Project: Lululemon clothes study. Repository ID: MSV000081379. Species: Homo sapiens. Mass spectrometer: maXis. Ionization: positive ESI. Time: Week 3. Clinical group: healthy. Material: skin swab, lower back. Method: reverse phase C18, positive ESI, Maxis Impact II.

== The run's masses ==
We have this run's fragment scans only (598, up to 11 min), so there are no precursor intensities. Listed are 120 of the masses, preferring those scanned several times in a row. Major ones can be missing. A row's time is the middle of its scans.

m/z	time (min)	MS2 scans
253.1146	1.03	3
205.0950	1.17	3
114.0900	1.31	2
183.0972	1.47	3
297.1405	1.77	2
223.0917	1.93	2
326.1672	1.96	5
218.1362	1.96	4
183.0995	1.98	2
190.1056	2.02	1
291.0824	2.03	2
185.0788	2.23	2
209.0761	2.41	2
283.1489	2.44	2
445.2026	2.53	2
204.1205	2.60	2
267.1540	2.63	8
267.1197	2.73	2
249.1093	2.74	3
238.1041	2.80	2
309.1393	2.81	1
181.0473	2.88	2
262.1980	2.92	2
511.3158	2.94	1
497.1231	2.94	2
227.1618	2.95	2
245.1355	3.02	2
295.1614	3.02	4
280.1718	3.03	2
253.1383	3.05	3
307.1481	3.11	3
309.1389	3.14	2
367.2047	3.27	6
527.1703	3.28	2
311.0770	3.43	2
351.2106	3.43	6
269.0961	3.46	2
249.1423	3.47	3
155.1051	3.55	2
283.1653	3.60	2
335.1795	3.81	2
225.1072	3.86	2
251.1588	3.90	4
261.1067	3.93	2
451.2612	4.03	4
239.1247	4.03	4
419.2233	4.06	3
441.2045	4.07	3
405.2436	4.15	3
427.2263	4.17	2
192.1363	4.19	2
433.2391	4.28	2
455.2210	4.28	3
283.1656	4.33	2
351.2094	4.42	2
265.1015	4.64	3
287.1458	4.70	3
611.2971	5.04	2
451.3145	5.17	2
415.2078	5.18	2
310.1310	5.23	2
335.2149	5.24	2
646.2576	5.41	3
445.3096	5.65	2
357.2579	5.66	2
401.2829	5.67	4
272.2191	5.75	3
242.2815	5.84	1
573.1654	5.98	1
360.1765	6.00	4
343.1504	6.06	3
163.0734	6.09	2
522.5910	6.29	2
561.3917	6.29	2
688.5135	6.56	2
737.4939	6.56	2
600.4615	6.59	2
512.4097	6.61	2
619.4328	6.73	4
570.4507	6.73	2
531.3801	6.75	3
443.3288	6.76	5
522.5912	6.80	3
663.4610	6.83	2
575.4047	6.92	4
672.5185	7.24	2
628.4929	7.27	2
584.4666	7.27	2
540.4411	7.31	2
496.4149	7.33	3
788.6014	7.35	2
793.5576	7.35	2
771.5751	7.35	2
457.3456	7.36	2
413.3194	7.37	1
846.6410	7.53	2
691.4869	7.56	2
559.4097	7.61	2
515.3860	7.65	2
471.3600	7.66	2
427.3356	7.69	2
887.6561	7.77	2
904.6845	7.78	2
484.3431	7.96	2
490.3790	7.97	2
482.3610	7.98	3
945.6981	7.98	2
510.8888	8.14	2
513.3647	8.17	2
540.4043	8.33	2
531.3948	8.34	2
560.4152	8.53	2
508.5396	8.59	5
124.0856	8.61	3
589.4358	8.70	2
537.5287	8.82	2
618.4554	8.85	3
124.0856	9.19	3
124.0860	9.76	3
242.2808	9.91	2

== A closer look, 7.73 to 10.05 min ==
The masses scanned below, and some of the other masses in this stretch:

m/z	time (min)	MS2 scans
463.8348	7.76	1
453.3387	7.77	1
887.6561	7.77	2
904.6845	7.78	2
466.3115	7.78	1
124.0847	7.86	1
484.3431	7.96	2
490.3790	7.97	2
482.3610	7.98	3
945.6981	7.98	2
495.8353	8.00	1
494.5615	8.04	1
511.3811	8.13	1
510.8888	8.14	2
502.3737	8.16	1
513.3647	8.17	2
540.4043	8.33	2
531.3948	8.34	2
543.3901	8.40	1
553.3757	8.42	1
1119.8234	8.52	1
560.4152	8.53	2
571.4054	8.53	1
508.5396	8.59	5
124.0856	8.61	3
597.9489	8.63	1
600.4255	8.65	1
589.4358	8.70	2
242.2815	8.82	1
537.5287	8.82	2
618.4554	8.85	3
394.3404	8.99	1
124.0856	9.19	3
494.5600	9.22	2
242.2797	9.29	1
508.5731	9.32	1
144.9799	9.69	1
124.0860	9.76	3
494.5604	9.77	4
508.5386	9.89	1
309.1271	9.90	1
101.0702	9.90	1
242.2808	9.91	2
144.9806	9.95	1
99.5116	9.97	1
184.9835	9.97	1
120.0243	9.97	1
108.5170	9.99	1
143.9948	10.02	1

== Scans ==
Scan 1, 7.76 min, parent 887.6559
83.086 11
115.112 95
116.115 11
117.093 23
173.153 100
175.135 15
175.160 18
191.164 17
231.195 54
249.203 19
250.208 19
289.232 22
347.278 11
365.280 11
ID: By mass alone: 83.086 C6H11+. No formula scored well. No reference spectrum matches.

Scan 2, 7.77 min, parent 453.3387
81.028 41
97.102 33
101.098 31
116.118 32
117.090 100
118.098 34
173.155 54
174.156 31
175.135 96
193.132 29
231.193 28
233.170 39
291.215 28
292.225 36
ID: By mass alone: 118.098 C4H12N3O+, 116.118 C5H14N3+, 97.102 C7H13+. No formula scored well. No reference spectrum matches.

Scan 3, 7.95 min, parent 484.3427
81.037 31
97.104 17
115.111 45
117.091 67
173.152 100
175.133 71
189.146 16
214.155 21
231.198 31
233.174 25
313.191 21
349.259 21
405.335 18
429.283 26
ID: Best ion formula, uncertain: C23H50NO9+. This scan alone may not settle the call.

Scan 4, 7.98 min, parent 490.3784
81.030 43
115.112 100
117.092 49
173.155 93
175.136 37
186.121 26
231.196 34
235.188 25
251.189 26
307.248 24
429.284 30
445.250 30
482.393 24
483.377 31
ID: No formula scored well. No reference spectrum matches.

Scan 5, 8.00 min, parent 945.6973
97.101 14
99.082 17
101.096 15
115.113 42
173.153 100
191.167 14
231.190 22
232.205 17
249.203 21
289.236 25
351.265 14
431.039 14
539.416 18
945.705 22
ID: By mass alone: 97.101 C7H13+. No formula scored well. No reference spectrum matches.

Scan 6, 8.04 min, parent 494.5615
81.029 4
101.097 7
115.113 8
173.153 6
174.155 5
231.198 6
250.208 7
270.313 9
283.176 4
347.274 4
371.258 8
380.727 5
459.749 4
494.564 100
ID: Best ion formula, uncertain: C34H72N+. This scan alone may not settle the call.

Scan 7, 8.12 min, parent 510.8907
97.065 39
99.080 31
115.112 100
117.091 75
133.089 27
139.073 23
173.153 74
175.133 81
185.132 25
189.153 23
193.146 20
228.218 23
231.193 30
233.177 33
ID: No formula scored well. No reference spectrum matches.

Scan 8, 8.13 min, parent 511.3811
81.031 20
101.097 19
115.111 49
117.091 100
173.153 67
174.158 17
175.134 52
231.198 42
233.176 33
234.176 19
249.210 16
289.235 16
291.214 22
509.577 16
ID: Best ion formula, uncertain: C33H51O4+. This scan alone may not settle the call.

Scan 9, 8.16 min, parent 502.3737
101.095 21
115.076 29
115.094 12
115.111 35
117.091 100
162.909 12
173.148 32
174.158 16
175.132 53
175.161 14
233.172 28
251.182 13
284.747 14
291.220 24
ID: Fragment formulas: 175.132 C9H19O3+, 117.091 C6H13O2+. Best ion formula, uncertain: C27H52NO7+.

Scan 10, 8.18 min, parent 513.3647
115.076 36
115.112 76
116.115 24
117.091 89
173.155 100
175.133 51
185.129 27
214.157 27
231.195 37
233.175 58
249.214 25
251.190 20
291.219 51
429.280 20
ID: No formula scored well. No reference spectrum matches.

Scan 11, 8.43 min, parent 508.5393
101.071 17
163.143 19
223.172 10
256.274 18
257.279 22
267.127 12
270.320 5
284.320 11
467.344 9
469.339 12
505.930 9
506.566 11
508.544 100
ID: By mass alone: 163.143 C7H19N2O2+, 101.071 C4H9N2O+. No formula scored well. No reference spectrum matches.

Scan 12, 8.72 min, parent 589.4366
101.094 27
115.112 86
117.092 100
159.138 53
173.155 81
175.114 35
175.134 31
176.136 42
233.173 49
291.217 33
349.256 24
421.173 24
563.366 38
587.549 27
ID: No formula scored well. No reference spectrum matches.

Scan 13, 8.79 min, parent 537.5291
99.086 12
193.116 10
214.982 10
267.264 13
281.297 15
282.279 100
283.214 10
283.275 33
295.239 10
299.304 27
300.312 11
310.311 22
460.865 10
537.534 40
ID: Best ion formula, uncertain: C34H69N2O2+. This scan alone may not settle the call.
Structure candidates for C34H68N2O2 [M+H]+, most likely first:
- 0.24 N-[2-(hexadecanoylamino)ethyl]hexadecanamide, CCCCCCCCCCCCCCCC(=O)NCCNC(=O)CCCCCCCCCCCCCCC
- 0.76 other

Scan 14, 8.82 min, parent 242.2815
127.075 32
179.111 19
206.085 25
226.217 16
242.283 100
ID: Best ion formula, uncertain: C16H36N+. This scan alone may not settle the call.

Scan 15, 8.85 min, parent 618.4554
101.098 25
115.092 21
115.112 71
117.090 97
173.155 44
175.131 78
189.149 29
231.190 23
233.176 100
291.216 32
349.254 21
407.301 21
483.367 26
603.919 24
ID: By mass alone: 101.098 C6H13O+. No formula scored well. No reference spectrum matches.

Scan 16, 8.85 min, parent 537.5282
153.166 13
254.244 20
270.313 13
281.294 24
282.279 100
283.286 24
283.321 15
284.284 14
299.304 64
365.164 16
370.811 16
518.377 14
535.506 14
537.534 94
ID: Tentatively N-[2-(hexadecanoylamino)ethyl]hexadecanamide, CCCCCCCCCCCCCCCC(=O)NCCNC(=O)CCCCCCCCCCCCCCC or a related isomer (C34H68N2O2, [M+H]+). Class: Fatty Acyls. This scan alone may not settle the call.

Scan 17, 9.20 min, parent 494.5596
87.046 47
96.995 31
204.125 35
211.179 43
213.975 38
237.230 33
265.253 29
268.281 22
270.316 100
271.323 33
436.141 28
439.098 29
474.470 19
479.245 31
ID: Best ion formula, uncertain: C34H72N+. This scan alone may not settle the call.

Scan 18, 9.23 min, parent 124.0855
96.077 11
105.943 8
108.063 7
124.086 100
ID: Ion formula C6H10N3+; adduct and structure open. This scan alone may not settle the call.

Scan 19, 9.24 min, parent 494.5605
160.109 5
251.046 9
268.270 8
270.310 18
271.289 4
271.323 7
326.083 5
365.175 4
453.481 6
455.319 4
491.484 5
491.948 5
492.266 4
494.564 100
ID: Best ion formula, uncertain: C34H72N+. This scan alone may not settle the call.

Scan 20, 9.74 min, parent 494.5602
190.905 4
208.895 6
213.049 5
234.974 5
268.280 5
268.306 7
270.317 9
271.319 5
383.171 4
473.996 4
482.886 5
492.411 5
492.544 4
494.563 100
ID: Best ion formula, uncertain: C34H72N+. This scan alone may not settle the call.

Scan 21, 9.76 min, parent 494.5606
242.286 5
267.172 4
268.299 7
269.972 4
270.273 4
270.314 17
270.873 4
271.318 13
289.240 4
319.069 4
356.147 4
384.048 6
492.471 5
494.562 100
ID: Best ion formula, uncertain: C34H72N+. This scan alone may not settle the call.

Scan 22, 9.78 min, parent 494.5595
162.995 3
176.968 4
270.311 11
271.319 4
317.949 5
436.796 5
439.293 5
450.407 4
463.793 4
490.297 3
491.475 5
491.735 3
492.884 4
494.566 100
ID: Best ion formula, uncertain: C34H72N+. This scan alone may not settle the call.

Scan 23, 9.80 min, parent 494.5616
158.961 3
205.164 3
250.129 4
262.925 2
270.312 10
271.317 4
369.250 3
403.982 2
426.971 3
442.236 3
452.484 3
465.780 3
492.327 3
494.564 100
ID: Best ion formula, uncertain: C34H72N+. This scan alone may not settle the call.

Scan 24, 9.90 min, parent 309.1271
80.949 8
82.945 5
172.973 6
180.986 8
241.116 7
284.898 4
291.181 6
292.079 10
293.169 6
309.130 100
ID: Best ion formula, uncertain: C14H22NaO6+. This ion alone may not settle the call.

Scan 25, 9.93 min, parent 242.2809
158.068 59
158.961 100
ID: Best ion formula, uncertain: C16H36N+. This scan alone may not settle the call.

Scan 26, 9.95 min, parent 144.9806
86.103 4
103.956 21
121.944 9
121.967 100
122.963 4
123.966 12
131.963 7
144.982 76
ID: Reads as inorganic or metal-containing ion.

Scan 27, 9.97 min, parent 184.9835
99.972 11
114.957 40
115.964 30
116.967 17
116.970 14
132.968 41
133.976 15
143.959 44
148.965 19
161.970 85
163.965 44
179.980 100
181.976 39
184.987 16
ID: Reads as inorganic or metal-containing ion.

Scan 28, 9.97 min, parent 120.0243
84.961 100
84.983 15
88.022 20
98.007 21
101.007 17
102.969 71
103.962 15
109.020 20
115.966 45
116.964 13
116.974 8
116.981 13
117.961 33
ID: Reads as inorganic or metal-containing ion.

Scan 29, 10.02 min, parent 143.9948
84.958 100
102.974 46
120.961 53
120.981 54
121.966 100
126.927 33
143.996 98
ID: Reads as inorganic or metal-containing ion. This scan alone may not settle the call.

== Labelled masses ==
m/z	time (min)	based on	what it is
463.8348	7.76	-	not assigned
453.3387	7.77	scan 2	not assigned
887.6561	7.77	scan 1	not assigned
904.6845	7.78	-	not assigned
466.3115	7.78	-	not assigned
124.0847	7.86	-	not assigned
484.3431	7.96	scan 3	tentatively C23H50NO9+
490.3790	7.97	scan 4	not assigned
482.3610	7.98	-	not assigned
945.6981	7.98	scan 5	not assigned
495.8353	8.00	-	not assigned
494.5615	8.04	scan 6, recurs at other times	tentatively C34H72N+ (perhaps background, or a peak's tail)
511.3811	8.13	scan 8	tentatively C33H51O4+
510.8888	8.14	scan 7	not assigned
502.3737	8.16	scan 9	tentatively C27H52NO7+
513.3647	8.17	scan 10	not assigned
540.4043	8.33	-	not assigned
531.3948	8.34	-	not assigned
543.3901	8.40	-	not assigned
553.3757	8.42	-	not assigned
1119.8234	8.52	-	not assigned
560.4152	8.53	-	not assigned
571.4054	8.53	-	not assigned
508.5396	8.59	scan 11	not assigned
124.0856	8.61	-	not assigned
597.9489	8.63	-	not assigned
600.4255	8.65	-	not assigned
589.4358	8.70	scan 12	not assigned
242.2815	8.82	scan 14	tentatively C16H36N+
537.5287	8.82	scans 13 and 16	tentatively N-[2-(hexadecanoylamino)ethyl]hexadecanamide or an isomer, C34H68N2O2 [M+H]+, usually a lab contaminant
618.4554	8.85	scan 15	not assigned
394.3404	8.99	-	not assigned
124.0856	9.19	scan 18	probably C6H10N3+
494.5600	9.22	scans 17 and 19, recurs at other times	tentatively C34H72N+ (perhaps background, or a peak's tail)
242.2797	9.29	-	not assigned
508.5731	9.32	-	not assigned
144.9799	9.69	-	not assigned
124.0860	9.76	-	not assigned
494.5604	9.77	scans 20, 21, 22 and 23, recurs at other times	tentatively C34H72N+ (perhaps background, or a peak's tail)
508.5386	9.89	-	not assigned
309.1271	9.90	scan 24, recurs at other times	tentatively C14H22NaO6+ (perhaps background, or a peak's tail)
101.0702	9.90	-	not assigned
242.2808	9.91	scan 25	tentatively C16H36N+
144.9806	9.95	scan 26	probably an inorganic or metal-containing ion
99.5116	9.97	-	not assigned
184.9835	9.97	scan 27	probably an inorganic or metal-containing ion
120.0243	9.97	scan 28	probably an inorganic or metal-containing ion
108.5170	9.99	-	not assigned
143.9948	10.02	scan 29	probably an inorganic or metal-containing ion